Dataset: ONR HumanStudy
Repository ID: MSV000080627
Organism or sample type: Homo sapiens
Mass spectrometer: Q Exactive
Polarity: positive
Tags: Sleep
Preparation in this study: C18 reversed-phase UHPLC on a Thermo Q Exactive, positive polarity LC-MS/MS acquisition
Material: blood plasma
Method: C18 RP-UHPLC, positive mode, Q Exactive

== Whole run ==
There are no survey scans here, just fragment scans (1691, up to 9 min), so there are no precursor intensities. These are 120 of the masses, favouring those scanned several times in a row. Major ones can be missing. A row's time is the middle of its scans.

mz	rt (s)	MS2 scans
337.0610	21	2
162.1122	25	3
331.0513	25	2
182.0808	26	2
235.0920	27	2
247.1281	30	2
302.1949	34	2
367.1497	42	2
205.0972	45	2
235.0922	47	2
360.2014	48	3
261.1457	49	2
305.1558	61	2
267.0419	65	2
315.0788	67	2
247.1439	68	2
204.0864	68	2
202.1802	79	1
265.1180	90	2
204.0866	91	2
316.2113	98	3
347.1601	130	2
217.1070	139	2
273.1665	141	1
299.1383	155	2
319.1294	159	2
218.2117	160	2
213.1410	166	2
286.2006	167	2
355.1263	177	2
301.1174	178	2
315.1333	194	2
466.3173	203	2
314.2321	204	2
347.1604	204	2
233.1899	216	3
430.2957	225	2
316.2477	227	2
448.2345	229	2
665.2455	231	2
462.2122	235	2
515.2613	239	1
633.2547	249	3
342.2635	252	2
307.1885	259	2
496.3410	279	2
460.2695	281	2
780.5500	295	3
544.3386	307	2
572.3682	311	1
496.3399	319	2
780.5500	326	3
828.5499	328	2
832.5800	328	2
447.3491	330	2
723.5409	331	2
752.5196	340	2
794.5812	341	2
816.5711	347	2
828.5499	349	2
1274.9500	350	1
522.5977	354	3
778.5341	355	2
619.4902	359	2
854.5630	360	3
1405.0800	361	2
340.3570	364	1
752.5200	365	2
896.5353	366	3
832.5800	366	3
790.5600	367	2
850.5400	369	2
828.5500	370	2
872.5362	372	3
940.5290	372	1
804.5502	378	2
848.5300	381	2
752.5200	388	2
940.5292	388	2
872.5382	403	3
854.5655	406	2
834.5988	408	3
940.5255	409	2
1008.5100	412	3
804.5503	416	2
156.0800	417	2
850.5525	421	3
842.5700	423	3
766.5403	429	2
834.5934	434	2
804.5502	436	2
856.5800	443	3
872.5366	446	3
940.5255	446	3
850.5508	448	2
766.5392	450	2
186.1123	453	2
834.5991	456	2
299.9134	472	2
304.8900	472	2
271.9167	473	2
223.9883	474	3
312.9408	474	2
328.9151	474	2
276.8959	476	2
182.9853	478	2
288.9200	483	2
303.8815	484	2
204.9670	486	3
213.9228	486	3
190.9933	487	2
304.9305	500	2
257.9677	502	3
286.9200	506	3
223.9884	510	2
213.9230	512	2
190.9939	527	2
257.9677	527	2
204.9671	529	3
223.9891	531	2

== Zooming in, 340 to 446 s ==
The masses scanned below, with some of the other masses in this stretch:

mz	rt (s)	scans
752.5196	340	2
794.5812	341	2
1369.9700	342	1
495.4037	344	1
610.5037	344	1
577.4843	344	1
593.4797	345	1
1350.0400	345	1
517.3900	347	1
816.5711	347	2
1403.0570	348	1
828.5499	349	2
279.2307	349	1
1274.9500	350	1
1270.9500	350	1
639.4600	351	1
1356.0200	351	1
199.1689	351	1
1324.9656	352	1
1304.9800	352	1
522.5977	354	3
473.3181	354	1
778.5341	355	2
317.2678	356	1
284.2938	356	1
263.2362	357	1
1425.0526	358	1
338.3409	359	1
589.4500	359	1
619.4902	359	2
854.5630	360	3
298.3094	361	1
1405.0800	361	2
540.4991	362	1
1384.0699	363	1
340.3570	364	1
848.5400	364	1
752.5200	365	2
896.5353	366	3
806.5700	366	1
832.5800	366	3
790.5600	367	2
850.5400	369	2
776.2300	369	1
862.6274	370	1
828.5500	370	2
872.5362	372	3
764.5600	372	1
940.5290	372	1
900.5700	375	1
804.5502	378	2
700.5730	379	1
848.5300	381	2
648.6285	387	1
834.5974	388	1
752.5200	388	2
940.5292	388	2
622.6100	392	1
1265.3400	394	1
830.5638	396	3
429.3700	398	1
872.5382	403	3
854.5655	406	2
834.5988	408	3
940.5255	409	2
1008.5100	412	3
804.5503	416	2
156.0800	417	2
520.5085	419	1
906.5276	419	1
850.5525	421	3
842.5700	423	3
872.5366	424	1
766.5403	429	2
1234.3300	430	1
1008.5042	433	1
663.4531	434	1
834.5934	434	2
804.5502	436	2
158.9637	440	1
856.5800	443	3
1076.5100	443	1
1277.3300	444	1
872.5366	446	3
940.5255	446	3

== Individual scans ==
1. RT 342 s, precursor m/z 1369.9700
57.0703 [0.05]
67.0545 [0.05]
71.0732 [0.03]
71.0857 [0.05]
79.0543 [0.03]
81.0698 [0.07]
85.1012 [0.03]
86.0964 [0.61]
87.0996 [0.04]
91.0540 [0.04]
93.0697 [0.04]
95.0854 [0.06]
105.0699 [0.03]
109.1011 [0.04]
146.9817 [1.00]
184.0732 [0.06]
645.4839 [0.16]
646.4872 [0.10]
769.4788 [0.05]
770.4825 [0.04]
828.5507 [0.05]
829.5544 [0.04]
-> Low-mass fragments fit 95.0854 C7H11+, 86.0964 C5H12N+, 81.0698 C6H9+, 67.0545 C5H7+, 57.0703 C4H9+.

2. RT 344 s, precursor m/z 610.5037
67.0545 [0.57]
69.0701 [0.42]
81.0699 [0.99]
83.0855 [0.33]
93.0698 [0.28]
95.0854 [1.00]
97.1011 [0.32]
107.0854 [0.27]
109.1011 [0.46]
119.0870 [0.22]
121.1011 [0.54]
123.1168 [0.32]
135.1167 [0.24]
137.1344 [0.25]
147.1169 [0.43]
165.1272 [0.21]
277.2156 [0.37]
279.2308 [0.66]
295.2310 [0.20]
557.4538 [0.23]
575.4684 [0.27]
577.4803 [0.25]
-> Ion formula C36H68NO6+; adduct and structure open.
Assigned peaks:
  575.4684 C36H63O5+ (loss of H2O + NH3)
  557.4538 C36H61O4+ (loss of 2 H2O + NH3)
  295.2310 C21H29N+•
  279.2308 C18H31O2+
  277.2156 C18H29O2+
  165.1272 C11H17O+
  147.1169 C11H15+
  135.1167 C10H15+
  123.1168 C9H15+
  121.1011 C9H13+
  109.1011 C8H13+
  107.0854 C8H11+
  97.1011 C7H13+
  95.0854 C7H11+
  93.0698 C7H9+
  83.0855 C6H11+
  81.0699 C6H9+
  69.0701 C5H9+
  67.0545 C5H7+

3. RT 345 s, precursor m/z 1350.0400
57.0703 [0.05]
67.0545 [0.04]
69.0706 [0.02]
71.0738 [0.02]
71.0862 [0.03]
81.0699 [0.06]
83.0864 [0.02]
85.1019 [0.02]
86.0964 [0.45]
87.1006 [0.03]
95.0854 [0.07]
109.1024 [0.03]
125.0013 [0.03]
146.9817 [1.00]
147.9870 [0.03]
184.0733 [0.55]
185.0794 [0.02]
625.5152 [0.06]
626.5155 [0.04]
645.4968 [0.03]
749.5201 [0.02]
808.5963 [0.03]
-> Low-mass fragments fit 95.0854 C7H11+, 86.0964 C5H12N+, 81.0699 C6H9+.

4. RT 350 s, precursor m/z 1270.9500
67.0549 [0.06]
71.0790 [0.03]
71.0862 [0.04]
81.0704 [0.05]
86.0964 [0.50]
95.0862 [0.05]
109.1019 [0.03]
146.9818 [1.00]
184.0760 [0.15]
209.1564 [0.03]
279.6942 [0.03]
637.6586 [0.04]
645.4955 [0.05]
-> Low-mass fragments fit 86.0964 C5H12N+, 67.0549 C5H7+.

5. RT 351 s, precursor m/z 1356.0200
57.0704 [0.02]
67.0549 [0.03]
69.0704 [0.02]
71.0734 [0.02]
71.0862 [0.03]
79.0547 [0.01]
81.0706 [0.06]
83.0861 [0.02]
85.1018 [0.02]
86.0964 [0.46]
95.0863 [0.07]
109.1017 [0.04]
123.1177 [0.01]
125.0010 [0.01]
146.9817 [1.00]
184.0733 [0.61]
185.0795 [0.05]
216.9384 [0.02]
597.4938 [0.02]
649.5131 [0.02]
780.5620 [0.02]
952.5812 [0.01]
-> Low-mass fragments fit 95.0863 C7H11+, 86.0964 C5H12N+, 81.0706 C6H9+.

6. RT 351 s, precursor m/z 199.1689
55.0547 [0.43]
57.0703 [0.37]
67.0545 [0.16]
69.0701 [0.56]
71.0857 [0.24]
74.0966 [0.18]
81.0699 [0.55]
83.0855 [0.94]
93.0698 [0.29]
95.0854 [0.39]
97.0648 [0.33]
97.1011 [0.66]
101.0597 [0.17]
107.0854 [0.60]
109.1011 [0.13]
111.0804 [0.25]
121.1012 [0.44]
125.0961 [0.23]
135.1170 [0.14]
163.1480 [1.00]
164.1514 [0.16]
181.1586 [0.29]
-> Ion formula C12H23O2+; adduct and structure open.
Structure candidates, most likely first:
  9% 5-Dodecanolide, CCCCCCCC1CCCC(=O)O1 as [M+H]+
  6% 3-hydroxylauric acid, CCCCCCCCCC(O)CC(=O)O as [M+H-H2O]+
  4% 12-Hydroxy lauric acid, O=C(O)CCCCCCCCCCCO as [M+H-H2O]+
  81% none of these
Assigned peaks:
  181.1586 C12H21O+ (loss of H2O)
  163.1480 C12H19+ (loss of 2 H2O)
  135.1170 C10H15+
  125.0961 C8H13O+ (loss of C4H10O)
  121.1012 C9H13+
  111.0804 C7H11O+ (loss of C5H12O)
  109.1011 C8H13+ (loss of C4H10O2)
  107.0854 C8H11+
  101.0597 C5H9O2+ (loss of C7H14)
  97.1011 C7H13+
  97.0648 C6H9O+
  95.0854 C7H11+
  93.0698 C7H9+
  83.0855 C6H11+
  81.0699 C6H9+
  71.0857 C5H11+
  69.0701 C5H9+
  67.0545 C5H7+
  57.0703 C4H9+
  55.0547 C4H7+

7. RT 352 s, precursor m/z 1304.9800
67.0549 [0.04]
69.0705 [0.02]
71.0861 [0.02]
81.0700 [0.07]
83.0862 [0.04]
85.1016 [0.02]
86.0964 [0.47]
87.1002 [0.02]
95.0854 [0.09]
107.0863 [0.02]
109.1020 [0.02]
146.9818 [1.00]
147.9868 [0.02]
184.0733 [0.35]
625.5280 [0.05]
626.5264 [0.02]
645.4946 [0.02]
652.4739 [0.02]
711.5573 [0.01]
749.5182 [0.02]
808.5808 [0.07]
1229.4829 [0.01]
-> Low-mass fragments fit 95.0854 C7H11+, 86.0964 C5H12N+, 81.0700 C6H9+.

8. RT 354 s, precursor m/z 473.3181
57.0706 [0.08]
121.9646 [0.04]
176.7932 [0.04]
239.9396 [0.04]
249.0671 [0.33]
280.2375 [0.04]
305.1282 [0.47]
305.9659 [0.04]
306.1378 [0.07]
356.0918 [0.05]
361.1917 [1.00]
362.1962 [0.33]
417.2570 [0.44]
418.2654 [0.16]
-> Ion C29H46O3P+, likely [M+H]+ of C29H45O3P; structure open. Likely class: Benzene and substituted derivatives.
Structure candidates for C29H45O3P [M+H]+, most likely first:
  25% CC(C)(C)c1ccc(OP(C)(=O)Oc2ccc(C(C)(C)C)cc2C(C)(C)C)c(C(C)(C)C)c1
  14% bis(2,4-ditert-butylphenyl) methyl phosphite, COP(Oc1ccc(C(C)(C)C)cc1C(C)(C)C)Oc1ccc(C(C)(C)C)cc1C(C)(C)C
  11% Cc1cc(C(C)(C)C)c(OP(O)Oc2ccc(C(C)(C)C)cc2C(C)(C)C)c(C(C)(C)C)c1
  50% none of these
Assigned peaks:
  418.2654 C25H39O3P+•
  417.2570 C25H38O3P+ (loss of C4H8)
  361.1917 C21H30O3P+
  305.1282 C17H22O3P+
  249.0671 C13H14O3P+
  57.0706 C4H9+

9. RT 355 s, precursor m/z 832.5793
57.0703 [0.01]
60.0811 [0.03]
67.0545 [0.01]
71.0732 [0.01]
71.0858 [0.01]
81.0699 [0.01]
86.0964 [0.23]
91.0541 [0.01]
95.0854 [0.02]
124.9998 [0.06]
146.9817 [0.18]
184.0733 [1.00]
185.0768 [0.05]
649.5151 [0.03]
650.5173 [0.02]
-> Ion C48H83NO8P+, likely [M+H]+ of C48H82NO8P; structure open. Likely class: Glycerophospholipids.
Assigned peaks:
  184.0733 C5H15NO4P+
  124.9998 C2H6O4P+
  86.0964 C5H12N+

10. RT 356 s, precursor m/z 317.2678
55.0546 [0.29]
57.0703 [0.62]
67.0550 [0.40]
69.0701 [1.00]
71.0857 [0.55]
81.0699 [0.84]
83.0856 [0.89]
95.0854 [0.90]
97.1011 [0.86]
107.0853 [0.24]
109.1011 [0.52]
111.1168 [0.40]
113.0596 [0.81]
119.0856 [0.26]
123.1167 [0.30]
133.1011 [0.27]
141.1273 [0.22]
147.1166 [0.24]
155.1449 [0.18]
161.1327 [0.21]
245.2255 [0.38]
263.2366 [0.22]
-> C18H36O4, [M+H]+: 9,10-Dihydroxystearic acid or an isomer (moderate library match). CCCCCCCCC(O)C(O)CCCCCCCC(=O)O Shorthand FA 18:0;O2. Chain isomers are possible.
Assigned peaks:
  263.2366 C18H31O+ (loss of 3 H2O)
  109.1011 C8H13+
  97.1011 C7H13+
  95.0854 C7H11+
  83.0856 C6H11+
  81.0699 C6H9+
  71.0857 C5H11+
  69.0701 C5H9+
  67.0550 C5H7+
  57.0703 C4H9+
  55.0546 C4H7+

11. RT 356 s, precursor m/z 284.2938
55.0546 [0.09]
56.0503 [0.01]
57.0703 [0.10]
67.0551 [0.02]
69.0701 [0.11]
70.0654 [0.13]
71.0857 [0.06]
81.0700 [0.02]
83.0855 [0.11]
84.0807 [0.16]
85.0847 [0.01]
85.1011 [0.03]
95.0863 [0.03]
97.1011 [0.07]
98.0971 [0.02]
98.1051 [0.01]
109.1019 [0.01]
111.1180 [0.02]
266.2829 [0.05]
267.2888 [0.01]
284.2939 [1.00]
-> Ion C18H38NO+, likely [M+H]+ of C18H37NO; structure open.
Structure candidates for C18H37NO [M+H]+, most likely first:
  18% N-octadecylidenehydroxylamine, CCCCCCCCCCCCCCCCCC=NO
  82% none of these
Assigned peaks:
  284.2939 C18H38NO+ precursor
  266.2829 C18H36N+ (loss of H2O)
  109.1019 C8H13+
  98.0971 C6H12N+
  97.1011 C7H13+
  95.0863 C7H11+
  85.1011 C6H13+
  84.0807 C5H10N+
  83.0855 C6H11+
  81.0700 C6H9+
  71.0857 C5H11+
  70.0654 C4H8N+
  69.0701 C5H9+
  67.0551 C5H7+
  57.0703 C4H9+
  56.0503 C3H6N+
  55.0546 C4H7+

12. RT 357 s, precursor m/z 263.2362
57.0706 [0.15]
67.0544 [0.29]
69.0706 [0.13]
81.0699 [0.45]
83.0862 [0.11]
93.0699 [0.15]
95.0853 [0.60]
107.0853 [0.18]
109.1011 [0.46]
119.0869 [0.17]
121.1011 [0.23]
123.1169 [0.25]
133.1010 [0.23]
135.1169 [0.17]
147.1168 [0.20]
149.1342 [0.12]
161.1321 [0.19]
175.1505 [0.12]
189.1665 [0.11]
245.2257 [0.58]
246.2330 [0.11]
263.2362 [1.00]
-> Ion formula C18H31O+; adduct and structure open. Likely class: Fatty Acyls.
Assigned peaks:
  263.2362 C18H31O+ precursor
  246.2330 C18H30+•
  245.2257 C18H29+ (loss of H2O)
  161.1321 C12H17+
  147.1168 C11H15+
  135.1169 C10H15+
  133.1010 C10H13+
  123.1169 C9H15+
  121.1011 C9H13+
  109.1011 C8H13+
  107.0853 C8H11+
  95.0853 C7H11+
  93.0699 C7H9+
  83.0862 C6H11+
  81.0699 C6H9+
  69.0706 C5H9+
  67.0544 C5H7+
  57.0706 C4H9+

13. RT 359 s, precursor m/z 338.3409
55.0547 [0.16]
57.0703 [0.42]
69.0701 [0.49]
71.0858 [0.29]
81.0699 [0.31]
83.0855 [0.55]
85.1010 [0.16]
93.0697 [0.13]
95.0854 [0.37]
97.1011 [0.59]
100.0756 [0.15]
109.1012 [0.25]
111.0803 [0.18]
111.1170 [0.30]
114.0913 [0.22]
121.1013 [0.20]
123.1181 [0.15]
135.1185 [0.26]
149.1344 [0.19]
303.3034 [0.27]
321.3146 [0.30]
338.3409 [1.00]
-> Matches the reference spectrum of FA 22:1 amide: C22H43NO, ion [M+H]+.
Assigned peaks:
  338.3409 C22H44NO+ precursor
  321.3146 C22H41O+ (loss of NH3)
  303.3034 C22H39+ (loss of H2O + NH3)
  121.1013 C9H13+
  114.0913 C6H12NO+
  111.1170 C8H15+
  111.0803 C7H11O+
  109.1012 C8H13+
  100.0756 C5H10NO+
  97.1011 C7H13+
  95.0854 C7H11+
  93.0697 C7H9+
  85.1010 C6H13+
  83.0855 C6H11+
  81.0699 C6H9+
  71.0858 C5H11+
  69.0701 C5H9+
  57.0703 C4H9+
  55.0547 C4H7+

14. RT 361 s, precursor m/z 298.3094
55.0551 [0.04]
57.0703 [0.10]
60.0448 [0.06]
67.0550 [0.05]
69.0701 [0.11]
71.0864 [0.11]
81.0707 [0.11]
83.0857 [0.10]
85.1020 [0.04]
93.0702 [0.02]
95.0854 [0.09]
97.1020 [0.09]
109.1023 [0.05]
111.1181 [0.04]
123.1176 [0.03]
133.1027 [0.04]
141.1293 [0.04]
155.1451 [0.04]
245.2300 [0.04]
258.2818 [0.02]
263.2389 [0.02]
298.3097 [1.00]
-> Ion formula C19H40NO+; adduct and structure open.
Assigned peaks:
  298.3097 C19H40NO+ precursor
  123.1176 C9H15+
  97.1020 C7H13+
  95.0854 C7H11+
  93.0702 C7H9+
  85.1020 C6H13+
  83.0857 C6H11+
  81.0707 C6H9+
  71.0864 C5H11+
  69.0701 C5H9+
  67.0550 C5H7+
  60.0448 C2H6NO+
  57.0703 C4H9+
  55.0551 C4H7+

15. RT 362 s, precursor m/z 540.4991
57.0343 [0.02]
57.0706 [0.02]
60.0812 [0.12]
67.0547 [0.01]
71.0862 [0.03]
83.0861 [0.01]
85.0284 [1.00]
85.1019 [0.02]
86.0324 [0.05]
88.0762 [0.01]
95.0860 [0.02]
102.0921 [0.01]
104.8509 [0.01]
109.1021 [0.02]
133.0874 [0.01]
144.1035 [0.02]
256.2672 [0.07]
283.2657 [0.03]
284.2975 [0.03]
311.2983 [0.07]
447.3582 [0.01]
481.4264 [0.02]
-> [M+H]+ of CAR 26:0, C33H65NO4 (rule-based lipid annotation).
Assigned peaks:
  85.0284 C4H5O2+
  60.0812 C3H10N+

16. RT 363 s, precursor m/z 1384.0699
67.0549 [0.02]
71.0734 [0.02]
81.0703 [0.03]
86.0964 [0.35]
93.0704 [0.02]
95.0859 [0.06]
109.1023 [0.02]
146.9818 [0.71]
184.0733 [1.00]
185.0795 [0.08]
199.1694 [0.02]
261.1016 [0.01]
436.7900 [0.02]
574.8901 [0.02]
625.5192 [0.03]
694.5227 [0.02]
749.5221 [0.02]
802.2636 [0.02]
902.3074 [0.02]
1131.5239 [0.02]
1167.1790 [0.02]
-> Low-mass fragments fit 95.0859 C7H11+, 86.0964 C5H12N+.

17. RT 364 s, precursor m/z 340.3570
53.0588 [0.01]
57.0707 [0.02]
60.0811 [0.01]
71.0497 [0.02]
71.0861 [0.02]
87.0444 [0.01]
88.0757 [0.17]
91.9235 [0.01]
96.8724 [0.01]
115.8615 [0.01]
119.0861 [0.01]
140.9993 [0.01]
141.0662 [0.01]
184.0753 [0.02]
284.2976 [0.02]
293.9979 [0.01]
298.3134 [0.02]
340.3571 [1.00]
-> Ion C22H46NO+, likely [M+H]+ of C22H45NO; structure open.
Structure candidates for C22H45NO [M+H]+, most likely first:
  47% N-octadecylbutanamide, CCCCCCCCCCCCCCCCCCNC(=O)CCC
  4% 2-methyl-N-octadecylpropanamide, CCCCCCCCCCCCCCCCCCNC(=O)C(C)C
  49% none of these
Assigned peaks:
  340.3571 C22H46NO+ precursor
  88.0757 C4H10NO+
  71.0861 C5H11+
  71.0497 C4H7O+
  60.0811 C3H10N+
  57.0707 C4H9+

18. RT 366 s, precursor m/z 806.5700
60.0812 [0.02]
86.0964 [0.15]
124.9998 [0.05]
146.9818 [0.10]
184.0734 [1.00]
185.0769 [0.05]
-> Lipid PC 38:6 (C46H80NO8P, [M+H]+); chains and positions are not fixed.
Assigned peaks:
  184.0734 C5H15NO4P+
  124.9998 C2H6O4P+
  86.0964 C5H12N+

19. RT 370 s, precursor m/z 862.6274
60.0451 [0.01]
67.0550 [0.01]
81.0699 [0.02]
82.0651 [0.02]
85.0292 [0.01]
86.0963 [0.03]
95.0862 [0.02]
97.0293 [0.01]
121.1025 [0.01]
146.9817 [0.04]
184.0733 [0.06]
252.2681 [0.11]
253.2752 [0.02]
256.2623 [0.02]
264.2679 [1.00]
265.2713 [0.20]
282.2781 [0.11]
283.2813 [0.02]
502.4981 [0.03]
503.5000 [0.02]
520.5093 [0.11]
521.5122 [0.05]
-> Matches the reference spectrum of Hex2Cer 18:1;O2/16:0: C46H87NO13, ion [M+H]+. Double-bond positions are not determined. Belongs to dihexosylceramide.
Assigned peaks:
  520.5093 C34H66NO2+
  502.4981 C34H64NO+
  282.2781 C18H36NO+
  264.2679 C18H34N+
  256.2623 C16H34NO+
  252.2681 C17H34N+
  97.0293 C5H5O2+
  95.0862 C7H11+
  85.0292 C4H5O2+
  82.0651 C5H8N+

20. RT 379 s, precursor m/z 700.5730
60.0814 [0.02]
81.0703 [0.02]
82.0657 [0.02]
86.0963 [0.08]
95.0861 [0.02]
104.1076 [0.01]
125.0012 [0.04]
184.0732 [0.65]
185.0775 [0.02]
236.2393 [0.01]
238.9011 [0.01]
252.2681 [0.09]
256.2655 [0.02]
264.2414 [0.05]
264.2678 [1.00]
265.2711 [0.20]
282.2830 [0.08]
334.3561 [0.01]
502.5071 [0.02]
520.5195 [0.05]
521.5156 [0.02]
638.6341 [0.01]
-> Fragments are those of a hexosylceramide. Mass fits HexCer 18:1;O2/16:0, C40H77NO8, as [M+H]+.
Assigned peaks:
  264.2678 C18H34N+
  252.2681 C17H34N+

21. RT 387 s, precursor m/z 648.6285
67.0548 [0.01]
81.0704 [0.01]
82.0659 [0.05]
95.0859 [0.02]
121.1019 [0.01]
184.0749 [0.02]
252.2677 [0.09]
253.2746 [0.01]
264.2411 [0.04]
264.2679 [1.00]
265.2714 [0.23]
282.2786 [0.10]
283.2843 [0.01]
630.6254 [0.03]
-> ceramide; Cer 18:1;O2/24:1; C42H81NO3; [M+H]+.
Assigned peaks:
  282.2786 C18H36NO+
  264.2679 C18H34N+
  252.2677 C17H34N+
  82.0659 C5H8N+

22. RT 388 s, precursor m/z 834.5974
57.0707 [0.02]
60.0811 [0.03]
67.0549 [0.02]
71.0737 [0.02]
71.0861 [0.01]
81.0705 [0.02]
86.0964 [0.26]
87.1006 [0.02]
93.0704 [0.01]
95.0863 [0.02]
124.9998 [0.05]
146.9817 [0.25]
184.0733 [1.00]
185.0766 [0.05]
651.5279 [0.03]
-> Lipid PC 40:6 (C48H84NO8P, [M+H]+); chains and positions are not fixed.
Assigned peaks:
  184.0733 C5H15NO4P+
  124.9998 C2H6O4P+
  86.0964 C5H12N+

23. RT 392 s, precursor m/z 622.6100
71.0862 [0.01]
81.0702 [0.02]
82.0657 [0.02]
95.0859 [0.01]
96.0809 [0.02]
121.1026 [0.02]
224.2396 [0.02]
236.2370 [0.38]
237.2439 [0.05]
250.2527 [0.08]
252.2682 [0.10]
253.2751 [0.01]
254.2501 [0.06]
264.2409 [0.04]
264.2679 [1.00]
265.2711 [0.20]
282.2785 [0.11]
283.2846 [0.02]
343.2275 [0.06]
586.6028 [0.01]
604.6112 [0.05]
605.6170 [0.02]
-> Cer 40:1;O2, C40H79NO3, [M+H]+; ceramide by its class-specific fragments. Sum composition; the individual chains are not resolved.
Assigned peaks:
  282.2785 C18H36NO+
  264.2679 C18H34N+
  252.2682 C17H34N+
  250.2527 C17H32N+
  236.2370 C16H30N+

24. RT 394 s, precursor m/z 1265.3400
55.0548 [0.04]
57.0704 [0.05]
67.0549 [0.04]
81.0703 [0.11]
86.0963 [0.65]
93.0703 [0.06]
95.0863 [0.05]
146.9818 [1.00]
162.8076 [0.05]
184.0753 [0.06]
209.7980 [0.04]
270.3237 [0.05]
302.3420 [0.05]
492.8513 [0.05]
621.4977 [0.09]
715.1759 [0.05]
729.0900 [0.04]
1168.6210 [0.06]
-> Low-mass fragments fit 95.0863 C7H11+, 93.0703 C7H9+, 86.0963 C5H12N+, 81.0703 C6H9+.

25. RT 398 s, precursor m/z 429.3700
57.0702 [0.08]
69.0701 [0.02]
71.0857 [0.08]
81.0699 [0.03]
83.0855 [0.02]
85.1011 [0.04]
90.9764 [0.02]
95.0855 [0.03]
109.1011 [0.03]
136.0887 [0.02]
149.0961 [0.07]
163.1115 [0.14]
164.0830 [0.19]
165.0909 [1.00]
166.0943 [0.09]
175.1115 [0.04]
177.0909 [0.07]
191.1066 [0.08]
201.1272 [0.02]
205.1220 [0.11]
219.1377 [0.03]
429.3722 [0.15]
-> Ion formula C29H49O2+; adduct and structure open. Likely class: Prenol lipids.
Structure candidates for C29H48O2 [M+H]+, most likely first:
  26% Cc1c(C)c2c(c(C)c1O)CCC(C)(C=CCC(C)CCCC(C)CCCC(C)C)O2
  74% none of these
Assigned peaks:
  429.3722 C29H49O2+ precursor
  205.1220 C13H17O2+
  191.1066 C12H15O2+
  177.0909 C11H13O2+
  165.0909 C10H13O2+
  164.0830 C10H12O2+•
  163.1115 C11H15O+
  149.0961 C10H13O+
  85.1011 C6H13+
  71.0857 C5H11+
  57.0702 C4H9+

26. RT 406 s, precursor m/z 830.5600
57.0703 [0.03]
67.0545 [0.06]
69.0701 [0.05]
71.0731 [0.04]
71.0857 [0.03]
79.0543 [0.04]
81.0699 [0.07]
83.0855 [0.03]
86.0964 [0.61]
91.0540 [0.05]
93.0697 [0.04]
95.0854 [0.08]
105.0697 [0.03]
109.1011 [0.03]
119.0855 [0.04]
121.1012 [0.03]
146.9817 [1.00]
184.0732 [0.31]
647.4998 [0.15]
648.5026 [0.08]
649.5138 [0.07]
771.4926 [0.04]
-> Ion C46H82NNaO8P+, likely [M+Na]+ of C46H82NO8P; structure open. Likely class: Glycerophospholipids.
Assigned peaks:
  146.9817 C2H5NaO4P+
  95.0854 C7H11+
  93.0697 C7H9+
  91.0540 C7H7+
  86.0964 C5H12N+
  81.0699 C6H9+
  79.0543 C6H7+
  69.0701 C5H9+
  67.0545 C5H7+

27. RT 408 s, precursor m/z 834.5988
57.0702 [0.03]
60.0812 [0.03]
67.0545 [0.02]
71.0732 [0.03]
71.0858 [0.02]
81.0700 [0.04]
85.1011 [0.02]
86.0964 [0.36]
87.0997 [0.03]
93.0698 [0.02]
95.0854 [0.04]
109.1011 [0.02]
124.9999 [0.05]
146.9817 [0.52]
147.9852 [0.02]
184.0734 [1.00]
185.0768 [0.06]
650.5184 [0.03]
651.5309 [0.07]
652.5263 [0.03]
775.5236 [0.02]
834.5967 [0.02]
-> Lipid PC 40:6 (C48H84NO8P, [M+H]+); chains and positions are not fixed.
Assigned peaks:
  834.5967 C48H85NO8P+ precursor
  184.0734 C5H15NO4P+
  124.9999 C2H6O4P+
  86.0964 C5H12N+

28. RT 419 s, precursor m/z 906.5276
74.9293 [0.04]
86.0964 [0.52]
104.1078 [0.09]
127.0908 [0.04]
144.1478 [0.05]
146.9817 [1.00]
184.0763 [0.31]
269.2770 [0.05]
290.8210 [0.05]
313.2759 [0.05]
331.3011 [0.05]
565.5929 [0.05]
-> Low-mass fragments fit 104.1078 C5H14NO+, 86.0964 C5H12N+.

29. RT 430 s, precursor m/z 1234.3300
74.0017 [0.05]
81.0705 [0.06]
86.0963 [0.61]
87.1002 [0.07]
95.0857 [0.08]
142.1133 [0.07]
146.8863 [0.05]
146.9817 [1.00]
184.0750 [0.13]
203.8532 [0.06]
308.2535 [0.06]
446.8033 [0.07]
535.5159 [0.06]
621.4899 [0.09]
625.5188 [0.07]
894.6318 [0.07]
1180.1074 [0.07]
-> Low-mass fragments fit 95.0857 C7H11+, 86.0963 C5H12N+, 81.0705 C6H9+.

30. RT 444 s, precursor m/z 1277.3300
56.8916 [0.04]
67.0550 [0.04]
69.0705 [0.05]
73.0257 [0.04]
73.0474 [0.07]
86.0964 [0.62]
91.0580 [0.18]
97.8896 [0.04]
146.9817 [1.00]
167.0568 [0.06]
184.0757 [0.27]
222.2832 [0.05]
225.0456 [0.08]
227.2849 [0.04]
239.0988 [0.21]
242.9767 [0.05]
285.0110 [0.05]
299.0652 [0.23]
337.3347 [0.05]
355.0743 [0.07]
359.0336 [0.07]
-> Low-mass fragments fit 86.0964 C5H12N+, 69.0705 C5H9+.

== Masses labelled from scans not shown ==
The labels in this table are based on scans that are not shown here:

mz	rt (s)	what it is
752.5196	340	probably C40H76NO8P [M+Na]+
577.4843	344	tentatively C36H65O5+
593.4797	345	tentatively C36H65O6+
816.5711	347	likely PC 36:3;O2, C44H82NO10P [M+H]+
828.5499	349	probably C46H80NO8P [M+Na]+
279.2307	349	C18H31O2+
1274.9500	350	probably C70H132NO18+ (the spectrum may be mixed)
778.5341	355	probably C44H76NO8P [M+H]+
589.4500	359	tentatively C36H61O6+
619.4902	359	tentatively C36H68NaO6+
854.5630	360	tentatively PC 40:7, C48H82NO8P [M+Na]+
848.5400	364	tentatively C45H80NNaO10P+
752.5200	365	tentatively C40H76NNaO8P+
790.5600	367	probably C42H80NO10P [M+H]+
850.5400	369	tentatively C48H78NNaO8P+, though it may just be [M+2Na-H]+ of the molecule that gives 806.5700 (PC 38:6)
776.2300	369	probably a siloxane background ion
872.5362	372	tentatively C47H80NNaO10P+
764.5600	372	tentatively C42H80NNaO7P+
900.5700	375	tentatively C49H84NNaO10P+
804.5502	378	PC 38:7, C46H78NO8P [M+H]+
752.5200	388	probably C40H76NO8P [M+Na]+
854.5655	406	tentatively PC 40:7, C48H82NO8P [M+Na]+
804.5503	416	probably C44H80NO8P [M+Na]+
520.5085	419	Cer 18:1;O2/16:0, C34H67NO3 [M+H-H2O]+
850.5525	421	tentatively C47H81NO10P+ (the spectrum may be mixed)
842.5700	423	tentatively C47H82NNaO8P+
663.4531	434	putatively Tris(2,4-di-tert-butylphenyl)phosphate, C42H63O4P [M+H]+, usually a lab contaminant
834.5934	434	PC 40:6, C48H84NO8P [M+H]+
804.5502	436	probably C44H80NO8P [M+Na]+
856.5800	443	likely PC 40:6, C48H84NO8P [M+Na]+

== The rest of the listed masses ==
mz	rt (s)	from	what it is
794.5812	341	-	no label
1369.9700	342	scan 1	no label
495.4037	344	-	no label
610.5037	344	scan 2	C36H68NO6+
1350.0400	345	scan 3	no label
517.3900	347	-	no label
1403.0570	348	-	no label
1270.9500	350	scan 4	no label
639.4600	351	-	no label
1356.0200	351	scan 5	no label
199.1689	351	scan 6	C12H23O2+
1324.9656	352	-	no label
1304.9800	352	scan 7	no label
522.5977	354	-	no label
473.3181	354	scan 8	probably C29H45O3P [M+H]+
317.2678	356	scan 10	tentatively 9,10-Dihydroxystearic acid or an isomer, C18H36O4 [M+H]+
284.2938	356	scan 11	probably C18H37NO [M+H]+
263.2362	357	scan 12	C18H31O+
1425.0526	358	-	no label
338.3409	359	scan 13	putatively FA 22:1 amide, C22H43NO [M+H]+, usually a lab contaminant
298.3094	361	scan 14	C19H40NO+
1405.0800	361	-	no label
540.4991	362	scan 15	CAR 26:0, C33H65NO4 [M+H]+
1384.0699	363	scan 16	no label
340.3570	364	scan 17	probably C22H45NO [M+H]+
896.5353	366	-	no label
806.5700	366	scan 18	PC 38:6, C46H80NO8P [M+H]+
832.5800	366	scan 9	probably C48H82NO8P [M+H]+
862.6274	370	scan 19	putatively Hex2Cer 18:1;O2/16:0, C46H87NO13 [M+H]+
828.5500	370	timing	probably [M+Na]+ of the molecule that gives 806.5700 (PC 38:6)
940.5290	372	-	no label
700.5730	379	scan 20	HexCer 18:1;O2/16:0, C40H77NO8 [M+H]+
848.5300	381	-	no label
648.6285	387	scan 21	Cer 18:1;O2/24:1, C42H81NO3 [M+H]+
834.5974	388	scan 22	PC 40:6, C48H84NO8P [M+H]+
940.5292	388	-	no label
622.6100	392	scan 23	Cer 40:1;O2, C40H79NO3 [M+H]+
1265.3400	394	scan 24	no label
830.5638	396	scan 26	probably C46H82NO8P [M+Na]+
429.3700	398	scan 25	C29H49O2+
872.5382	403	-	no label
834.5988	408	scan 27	PC 40:6, C48H84NO8P [M+H]+
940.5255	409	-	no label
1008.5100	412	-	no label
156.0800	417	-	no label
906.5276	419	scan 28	no label
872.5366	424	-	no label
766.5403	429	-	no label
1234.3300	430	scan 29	no label
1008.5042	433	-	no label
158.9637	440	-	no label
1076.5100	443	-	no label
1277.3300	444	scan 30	no label
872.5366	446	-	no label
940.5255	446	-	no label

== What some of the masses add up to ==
- At 366 s, 2 masses probably come from one molecule, PC 38:6 (C46H80NO8P): 806.5700 [M+H]+ and 828.5500 [M+Na]+.